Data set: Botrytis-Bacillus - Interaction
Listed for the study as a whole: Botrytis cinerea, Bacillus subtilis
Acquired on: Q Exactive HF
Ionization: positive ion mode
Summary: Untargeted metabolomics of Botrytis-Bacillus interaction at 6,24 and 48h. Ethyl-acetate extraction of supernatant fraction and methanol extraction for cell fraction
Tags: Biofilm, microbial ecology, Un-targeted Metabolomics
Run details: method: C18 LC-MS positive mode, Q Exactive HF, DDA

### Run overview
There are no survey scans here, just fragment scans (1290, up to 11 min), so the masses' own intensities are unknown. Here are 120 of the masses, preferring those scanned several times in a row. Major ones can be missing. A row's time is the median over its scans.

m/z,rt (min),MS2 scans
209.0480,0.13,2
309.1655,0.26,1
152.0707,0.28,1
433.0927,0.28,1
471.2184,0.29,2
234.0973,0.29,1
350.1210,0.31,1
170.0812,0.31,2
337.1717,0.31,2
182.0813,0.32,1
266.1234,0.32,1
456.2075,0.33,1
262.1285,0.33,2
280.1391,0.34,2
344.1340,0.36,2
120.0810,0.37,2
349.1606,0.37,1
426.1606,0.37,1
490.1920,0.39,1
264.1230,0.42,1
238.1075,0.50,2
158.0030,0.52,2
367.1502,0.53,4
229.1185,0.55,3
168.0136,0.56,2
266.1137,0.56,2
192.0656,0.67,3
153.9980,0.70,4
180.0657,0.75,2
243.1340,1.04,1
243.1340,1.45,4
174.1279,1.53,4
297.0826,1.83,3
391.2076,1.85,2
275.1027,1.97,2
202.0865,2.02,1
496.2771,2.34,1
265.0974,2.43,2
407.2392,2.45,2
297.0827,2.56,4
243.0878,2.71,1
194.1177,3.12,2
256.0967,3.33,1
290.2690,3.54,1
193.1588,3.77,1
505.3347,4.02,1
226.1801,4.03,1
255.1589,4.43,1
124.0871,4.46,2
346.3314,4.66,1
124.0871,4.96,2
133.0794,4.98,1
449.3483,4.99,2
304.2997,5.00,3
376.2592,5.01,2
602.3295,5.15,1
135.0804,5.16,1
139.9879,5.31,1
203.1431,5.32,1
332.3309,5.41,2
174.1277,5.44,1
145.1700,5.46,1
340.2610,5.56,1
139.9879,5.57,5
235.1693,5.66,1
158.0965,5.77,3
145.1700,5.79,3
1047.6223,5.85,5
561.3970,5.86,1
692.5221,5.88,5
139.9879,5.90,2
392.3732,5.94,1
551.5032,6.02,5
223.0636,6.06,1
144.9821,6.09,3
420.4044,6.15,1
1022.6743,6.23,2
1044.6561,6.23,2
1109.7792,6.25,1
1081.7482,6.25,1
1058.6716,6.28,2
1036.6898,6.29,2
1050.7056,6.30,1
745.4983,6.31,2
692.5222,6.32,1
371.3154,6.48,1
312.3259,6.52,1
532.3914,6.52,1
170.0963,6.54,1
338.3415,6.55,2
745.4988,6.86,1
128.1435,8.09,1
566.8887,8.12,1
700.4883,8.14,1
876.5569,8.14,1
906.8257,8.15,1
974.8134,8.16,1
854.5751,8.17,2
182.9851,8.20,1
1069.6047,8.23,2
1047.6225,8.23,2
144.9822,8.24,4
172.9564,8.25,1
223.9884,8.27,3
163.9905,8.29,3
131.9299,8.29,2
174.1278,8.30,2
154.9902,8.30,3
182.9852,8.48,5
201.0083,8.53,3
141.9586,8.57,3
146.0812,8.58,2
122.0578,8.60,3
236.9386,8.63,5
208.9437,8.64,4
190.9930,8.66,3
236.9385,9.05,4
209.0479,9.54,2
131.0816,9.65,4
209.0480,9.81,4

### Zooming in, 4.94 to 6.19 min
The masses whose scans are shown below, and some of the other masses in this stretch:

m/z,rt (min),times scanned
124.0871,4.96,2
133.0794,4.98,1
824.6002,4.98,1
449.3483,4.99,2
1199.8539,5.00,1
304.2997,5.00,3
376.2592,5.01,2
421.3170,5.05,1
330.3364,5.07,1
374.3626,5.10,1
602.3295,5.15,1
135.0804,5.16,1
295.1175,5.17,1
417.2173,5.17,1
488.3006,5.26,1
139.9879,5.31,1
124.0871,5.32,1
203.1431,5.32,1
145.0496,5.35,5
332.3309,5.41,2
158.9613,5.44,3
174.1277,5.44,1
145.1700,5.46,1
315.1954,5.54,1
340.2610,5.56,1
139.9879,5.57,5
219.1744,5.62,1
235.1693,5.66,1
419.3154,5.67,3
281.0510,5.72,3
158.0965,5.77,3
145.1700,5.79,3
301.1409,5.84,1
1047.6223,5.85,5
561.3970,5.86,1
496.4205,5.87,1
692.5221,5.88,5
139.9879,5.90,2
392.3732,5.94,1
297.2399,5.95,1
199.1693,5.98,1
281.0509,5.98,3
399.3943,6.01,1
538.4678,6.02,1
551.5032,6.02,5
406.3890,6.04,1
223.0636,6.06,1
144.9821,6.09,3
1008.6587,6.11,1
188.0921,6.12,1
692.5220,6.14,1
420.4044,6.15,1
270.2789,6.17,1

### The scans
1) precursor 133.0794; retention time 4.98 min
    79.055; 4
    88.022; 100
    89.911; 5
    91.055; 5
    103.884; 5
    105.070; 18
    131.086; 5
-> Best ion formula, uncertain: C5H13N2S+. The call may need more than this one scan.
Peak formulas, by exact mass: m/z 88.022 C3H6NS+ loss of C2H7N
Candidates for C5H12N2S [M+H]+, with the chance of each: Tetramethylthiourea, CN(C)C(=S)N(C)C, p=52% | none of these, p=48%

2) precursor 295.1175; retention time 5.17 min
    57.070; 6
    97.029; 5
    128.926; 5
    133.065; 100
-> Ion C15H19O6+, likely [M+H]+ of C15H18O6; structure open.
Peak formulas, by exact mass: m/z 133.065 C9H9O+ | m/z 97.029 C5H5O2+ | m/z 57.070 C4H9+

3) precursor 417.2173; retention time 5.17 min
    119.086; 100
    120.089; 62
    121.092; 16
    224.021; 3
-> Low-mass fragments fit 119.086 C9H11+. Tentative formulas, best first: C26H29N2O3+, score 0.64. Top candidate: [M+H]+ of C26H28N2O3. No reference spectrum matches.

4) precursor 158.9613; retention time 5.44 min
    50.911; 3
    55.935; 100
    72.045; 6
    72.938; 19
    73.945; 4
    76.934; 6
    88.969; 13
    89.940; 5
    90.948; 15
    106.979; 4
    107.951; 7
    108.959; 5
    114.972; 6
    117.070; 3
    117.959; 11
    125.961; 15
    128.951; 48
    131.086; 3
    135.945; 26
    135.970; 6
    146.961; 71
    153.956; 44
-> Reads as salt cluster ion.

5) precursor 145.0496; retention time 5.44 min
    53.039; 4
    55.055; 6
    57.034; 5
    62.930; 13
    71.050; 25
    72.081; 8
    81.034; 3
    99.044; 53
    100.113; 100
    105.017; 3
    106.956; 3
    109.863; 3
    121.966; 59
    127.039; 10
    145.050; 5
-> Composition C6H9O4+; not identified further. Possibly formed in the source. Much of the strong signal is not assigned to this ion.

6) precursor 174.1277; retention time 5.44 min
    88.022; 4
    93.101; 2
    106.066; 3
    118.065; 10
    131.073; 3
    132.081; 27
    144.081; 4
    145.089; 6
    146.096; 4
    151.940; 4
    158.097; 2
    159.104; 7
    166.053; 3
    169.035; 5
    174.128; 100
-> Tentatively 2,2,4-Trimethyl-1,2-dihydroquinoline, CC1=CC(C)(C)Nc2ccccc21 (C12H15N, [M+H]+). Class: Quinolines and derivatives.
Peak formulas, by exact mass: m/z 174.128 C12H16N+ (precursor) | m/z 159.104 C11H13N+• | m/z 158.097 C11H12N+ loss of CH4 | m/z 146.096 C10H12N+ loss of C2H4 | m/z 145.089 C10H11N+• | m/z 144.081 C10H10N+ loss of C2H6 | m/z 132.081 C9H10N+ loss of C3H6 | m/z 131.073 C9H9N+• | m/z 118.065 C8H8N+ loss of C4H8 | m/z 106.066 C7H8N+ loss of C5H8
Candidates for C12H15N [M+H]+, with the chance of each: 2,2,4-Trimethyl-1,2-dihydroquinoline, CC1=CC(C)(C)Nc2ccccc21, p=64% | none of these, p=36%

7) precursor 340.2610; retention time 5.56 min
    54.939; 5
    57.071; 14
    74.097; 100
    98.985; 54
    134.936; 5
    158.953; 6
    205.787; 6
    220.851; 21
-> Low-mass fragments fit 74.097 C4H12N+, 57.071 C4H9+. No confident formula. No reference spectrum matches.

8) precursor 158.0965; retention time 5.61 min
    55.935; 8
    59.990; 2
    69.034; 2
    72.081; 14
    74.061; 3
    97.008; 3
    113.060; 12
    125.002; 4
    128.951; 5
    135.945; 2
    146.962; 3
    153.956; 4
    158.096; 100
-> No confident formula. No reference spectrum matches.

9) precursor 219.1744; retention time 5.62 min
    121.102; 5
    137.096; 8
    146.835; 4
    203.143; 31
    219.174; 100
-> Ion C15H23O+, likely [M+H]+ of C15H22O; structure open.
Peak formulas, by exact mass: m/z 219.174 C15H23O+ (precursor) | m/z 203.143 C14H19O+ loss of CH4 | m/z 137.096 C9H13O+ loss of C6H10 | m/z 121.102 C9H13+ loss of C6H10O
Candidates for C15H22O [M+H]+, with the chance of each: C=C(C)C1(CCC=C=O)CCC(C)=CC1C, p=11% | 3,11-dimethyl-7-methylidenedodeca-1,3,10-trien-6-one, C=CC(C)=CCC(=O)C(=C)CCC=C(C)C, p=4% | none of these, p=85%

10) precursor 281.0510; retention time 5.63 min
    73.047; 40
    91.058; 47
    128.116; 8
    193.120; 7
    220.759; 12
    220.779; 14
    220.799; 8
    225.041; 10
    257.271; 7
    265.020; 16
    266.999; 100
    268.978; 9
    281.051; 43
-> Reads as siloxane background ion.

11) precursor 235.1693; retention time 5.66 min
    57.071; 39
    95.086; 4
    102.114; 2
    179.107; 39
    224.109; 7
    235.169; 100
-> Likely 3,5-Ditert-butyl-4-hydroxybenzaldehyde, CC(C)(C)c1cc(C=O)cc(C(C)(C)C)c1O (C15H22O2, [M+H]+).
Peak formulas, by exact mass: m/z 235.169 C15H23O2+ (precursor) | m/z 179.107 C11H15O2+ (piece *c1cc(C=O)cc(C(C)(C)C)c1O) | m/z 95.086 C7H11+ | m/z 57.071 C4H9+ (piece *C(C)(C)C)
Candidates for C15H22O2 [M+H]+, with the chance of each: 3,5-Ditert-butyl-4-hydroxybenzaldehyde, CC(C)(C)c1cc(C=O)cc(C(C)(C)C)c1O, p=87% | 3,5-Di-tert-butylsalicylaldehyde, CC(C)(C)c1cc(C=O)c(O)c(C(C)(C)C)c1, p=6% | none of these, p=7%

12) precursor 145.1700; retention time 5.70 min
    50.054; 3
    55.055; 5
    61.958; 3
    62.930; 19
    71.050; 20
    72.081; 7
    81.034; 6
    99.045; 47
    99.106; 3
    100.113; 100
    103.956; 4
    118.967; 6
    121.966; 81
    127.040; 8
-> Best ion formula, uncertain: C8H21N2+. Much of the strong signal is not assigned to this ion.

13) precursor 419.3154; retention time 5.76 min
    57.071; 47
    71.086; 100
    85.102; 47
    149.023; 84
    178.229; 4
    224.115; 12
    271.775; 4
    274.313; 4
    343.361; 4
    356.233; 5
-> Ion C26H43O4+, likely [M+H]+ of C26H42O4; structure open. Class: Benzene and substituted derivatives.
Peak formulas, by exact mass: m/z 149.023 C8H5O3+ | m/z 85.102 C6H13+ | m/z 71.086 C5H11+ | m/z 57.071 C4H9+

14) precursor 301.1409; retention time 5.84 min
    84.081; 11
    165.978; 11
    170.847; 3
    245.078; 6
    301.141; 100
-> Best ion formula, uncertain: C14H17N6O2+.
Peak formulas, by exact mass: m/z 301.141 C14H17N6O2+ (precursor) | m/z 245.078 C10H9N6O2+ loss of C4H8 | m/z 84.081 C5H10N+

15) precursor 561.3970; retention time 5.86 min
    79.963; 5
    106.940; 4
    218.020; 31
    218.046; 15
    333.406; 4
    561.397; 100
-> Composition C28H58NaO9+; not identified further. This ion alone may not settle the call.

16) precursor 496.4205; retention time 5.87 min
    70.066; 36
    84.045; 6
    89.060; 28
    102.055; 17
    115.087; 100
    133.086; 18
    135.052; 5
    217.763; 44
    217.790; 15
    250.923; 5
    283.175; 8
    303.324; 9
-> Composition C26H58NO7+; not identified further. A better scan would help confirm this. Much of the strong signal is not assigned to this ion.

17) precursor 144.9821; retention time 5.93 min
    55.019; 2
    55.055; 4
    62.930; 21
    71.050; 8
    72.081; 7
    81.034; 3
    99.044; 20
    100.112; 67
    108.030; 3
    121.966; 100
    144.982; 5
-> Reads as inorganic or metal-containing ion. A better scan would help confirm this.

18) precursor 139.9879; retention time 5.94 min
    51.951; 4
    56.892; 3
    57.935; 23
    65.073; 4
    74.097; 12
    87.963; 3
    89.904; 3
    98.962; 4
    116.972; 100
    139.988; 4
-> Reads as inorganic or metal-containing ion. A better scan would help confirm this.

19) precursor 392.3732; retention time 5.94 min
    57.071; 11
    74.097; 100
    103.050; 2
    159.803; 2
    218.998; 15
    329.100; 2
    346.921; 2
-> Best ion formula, uncertain: C22H50NO4+. A better scan would help confirm this.
Peak formulas, by exact mass: m/z 74.097 C4H12N+ | m/z 57.071 C4H9+

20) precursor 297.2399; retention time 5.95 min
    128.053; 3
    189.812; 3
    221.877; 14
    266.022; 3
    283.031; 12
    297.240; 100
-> Reads as siloxane background ion. A better scan would help confirm this.

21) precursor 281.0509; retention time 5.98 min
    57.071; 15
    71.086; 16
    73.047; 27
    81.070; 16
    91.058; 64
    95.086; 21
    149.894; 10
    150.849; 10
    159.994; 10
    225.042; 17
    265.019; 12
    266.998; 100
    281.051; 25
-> Reads as siloxane background ion.

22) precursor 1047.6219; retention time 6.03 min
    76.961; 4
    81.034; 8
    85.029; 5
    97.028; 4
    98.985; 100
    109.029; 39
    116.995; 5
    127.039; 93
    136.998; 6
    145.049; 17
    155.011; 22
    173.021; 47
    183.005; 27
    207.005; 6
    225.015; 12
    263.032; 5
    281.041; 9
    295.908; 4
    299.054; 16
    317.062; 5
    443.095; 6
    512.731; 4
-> Best ion formula, uncertain: C50H96O20P+.
Peak formulas, by exact mass: m/z 443.095 C15H24O13P+ | m/z 299.054 C9H16O9P+ | m/z 263.032 C9H12O7P+ | m/z 225.015 C6H10O7P+ | m/z 207.005 C6H8O6P+ | m/z 183.005 C4H8O6P+ | m/z 173.021 C3H10O6P+ | m/z 155.011 C3H8O5P+ | m/z 145.049 C6H9O4+ | m/z 127.039 C6H7O3+ | m/z 109.029 C6H5O2+ | m/z 98.985 H4O4P+ | m/z 85.029 C4H5O2+ | m/z 81.034 C5H5O+

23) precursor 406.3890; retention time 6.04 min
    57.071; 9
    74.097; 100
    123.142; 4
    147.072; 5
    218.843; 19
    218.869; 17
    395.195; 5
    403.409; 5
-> Best ion formula, uncertain: C23H52NO4+. A better scan would help confirm this.
Peak formulas, by exact mass: m/z 74.097 C4H12N+ | m/z 57.071 C4H9+

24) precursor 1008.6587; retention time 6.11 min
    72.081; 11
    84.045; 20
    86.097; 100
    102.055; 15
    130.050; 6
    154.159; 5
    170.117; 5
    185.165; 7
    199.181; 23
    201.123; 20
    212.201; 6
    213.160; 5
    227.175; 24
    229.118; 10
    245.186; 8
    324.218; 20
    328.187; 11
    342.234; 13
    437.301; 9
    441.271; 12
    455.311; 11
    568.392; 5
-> Ion C51H90N7O13+, likely [M+H]+ of C51H89N7O13; structure open. Class: Peptidomimetics.
Peak formulas, by exact mass: m/z 568.392 C25H54N5O9+ | m/z 437.301 C24H41N2O5+ | m/z 342.234 C26H30+• | m/z 328.187 C15H26N3O5+ | m/z 245.186 C12H25N2O3+ | m/z 229.118 C10H17N2O4+ | m/z 227.175 C12H23N2O2+ | m/z 213.160 C11H21N2O2+ | m/z 212.201 C13H26NO+ | m/z 201.123 C9H17N2O3+ | m/z 199.181 C11H23N2O+ | m/z 185.165 C10H21N2O+ | m/z 170.117 C9H16NO2+ | m/z 154.159 C10H20N+ | m/z 130.050 C5H8NO3+ | m/z 102.055 C4H8NO2+ | m/z 86.097 C5H12N+ | m/z 84.045 C4H6NO+ | m/z 72.081 C4H10N+
Candidates for C51H89N7O13 [M+H]+, with the chance of each: CC(C)CCCCCCCCC1CC(=O)NC(CCC(=O)O)C(=O)NC(CC(C)C)C(=O)NC(CC(C)C)C(=O)NC(C(C)C)C(=O)NC(CC(=O)O)C(=O)NC(CC(C)C)C(=O)NC(C(C)C)C(=O)O1, p=27% | CCCCCCCCCCCC1CC(=O)NC(CCC(=O)O)C(=O)NC(CC(C)C)C(=O)NC(CC(C)C)C(=O)NC(C(C)C)C(=O)NC(CC(=O)O)C(=O)NC(CC(C)C)C(=O)NC(C(C)C)C(=O)O1 (in silico), p=5% | CCC(C)CCCCCCCC1CC(=O)NC(CCC(=O)O)C(=O)NC(CC(C)C)C(=O)NC(CC(C)C)C(=O)NC(C(C)C)C(=O)NC(CC(=O)O)C(=O)NC(CC(C)C)C(=O)NC(C(C)C)C(=O)O1, p=4% | none of these, p=64%

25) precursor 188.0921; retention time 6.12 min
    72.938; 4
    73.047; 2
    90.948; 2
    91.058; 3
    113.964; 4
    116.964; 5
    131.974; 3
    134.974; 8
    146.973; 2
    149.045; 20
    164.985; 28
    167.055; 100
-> Reads as siloxane background ion.

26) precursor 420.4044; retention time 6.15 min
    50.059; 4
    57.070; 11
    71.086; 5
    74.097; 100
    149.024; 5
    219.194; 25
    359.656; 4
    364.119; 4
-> Low-mass fragments fit 74.097 C4H12N+, 71.086 C5H11+, 57.070 C4H9+. No confident formula. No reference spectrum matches.

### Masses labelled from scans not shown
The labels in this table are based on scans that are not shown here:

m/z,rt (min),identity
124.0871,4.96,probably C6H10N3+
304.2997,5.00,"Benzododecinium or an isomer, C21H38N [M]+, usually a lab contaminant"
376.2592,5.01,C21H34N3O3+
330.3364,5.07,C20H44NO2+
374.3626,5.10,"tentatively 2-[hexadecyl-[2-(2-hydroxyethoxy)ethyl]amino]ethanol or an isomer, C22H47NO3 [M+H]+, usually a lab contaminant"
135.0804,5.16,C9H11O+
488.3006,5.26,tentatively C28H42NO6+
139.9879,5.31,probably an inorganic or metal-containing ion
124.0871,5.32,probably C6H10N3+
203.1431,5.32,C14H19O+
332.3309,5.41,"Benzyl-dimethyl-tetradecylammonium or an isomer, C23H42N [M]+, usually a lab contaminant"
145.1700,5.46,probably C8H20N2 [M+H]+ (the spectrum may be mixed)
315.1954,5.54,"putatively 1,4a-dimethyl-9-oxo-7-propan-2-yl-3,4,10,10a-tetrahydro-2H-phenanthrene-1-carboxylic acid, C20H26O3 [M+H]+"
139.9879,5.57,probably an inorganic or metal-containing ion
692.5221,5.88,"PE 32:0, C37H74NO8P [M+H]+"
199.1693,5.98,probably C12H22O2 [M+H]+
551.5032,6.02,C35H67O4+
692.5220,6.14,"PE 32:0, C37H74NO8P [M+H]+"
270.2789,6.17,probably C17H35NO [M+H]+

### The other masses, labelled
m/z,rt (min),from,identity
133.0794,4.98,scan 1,tentatively C5H13N2S+
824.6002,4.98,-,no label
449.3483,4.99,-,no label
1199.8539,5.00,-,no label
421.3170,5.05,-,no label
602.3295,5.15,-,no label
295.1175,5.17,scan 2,probably C15H18O6 [M+H]+
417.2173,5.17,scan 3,no label
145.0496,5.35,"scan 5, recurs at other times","probably C6H9O4+ (the spectrum may be mixed) (perhaps background, or a peak's tail)"
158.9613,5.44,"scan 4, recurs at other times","probably a salt cluster ion (perhaps background, or a peak's tail)"
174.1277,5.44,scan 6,"tentatively 2,2,4-Trimethyl-1,2-dihydroquinoline, C12H15N [M+H]+, usually a lab contaminant"
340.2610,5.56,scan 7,no label
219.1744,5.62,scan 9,probably C15H22O [M+H]+
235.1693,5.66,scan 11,"likely 3,5-Ditert-butyl-4-hydroxybenzaldehyde, C15H22O2 [M+H]+, usually a lab contaminant"
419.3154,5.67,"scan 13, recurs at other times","probably C26H42O4 [M+H]+ (perhaps background, or a peak's tail)"
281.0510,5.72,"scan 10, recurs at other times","probably a siloxane background ion (perhaps background, or a peak's tail)"
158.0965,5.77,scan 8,no label
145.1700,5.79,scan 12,tentatively C8H21N2+ (the spectrum may be mixed)
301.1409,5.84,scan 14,tentatively C14H17N6O2+
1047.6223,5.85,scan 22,tentatively C50H96O20P+
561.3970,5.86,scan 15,probably C28H58NaO9+
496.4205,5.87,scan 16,probably C26H58NO7+ (the spectrum may be mixed)
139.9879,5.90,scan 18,probably an inorganic or metal-containing ion
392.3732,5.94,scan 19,tentatively C22H50NO4+
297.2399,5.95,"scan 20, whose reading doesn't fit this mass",no label
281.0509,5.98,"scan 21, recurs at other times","probably a siloxane background ion (perhaps background, or a peak's tail)"
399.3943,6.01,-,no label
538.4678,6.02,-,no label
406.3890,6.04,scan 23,tentatively C23H52NO4+
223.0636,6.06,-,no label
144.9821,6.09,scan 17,probably an inorganic or metal-containing ion
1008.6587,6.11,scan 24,probably C51H89N7O13 [M+H]+
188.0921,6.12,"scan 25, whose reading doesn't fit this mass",no label
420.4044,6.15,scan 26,no label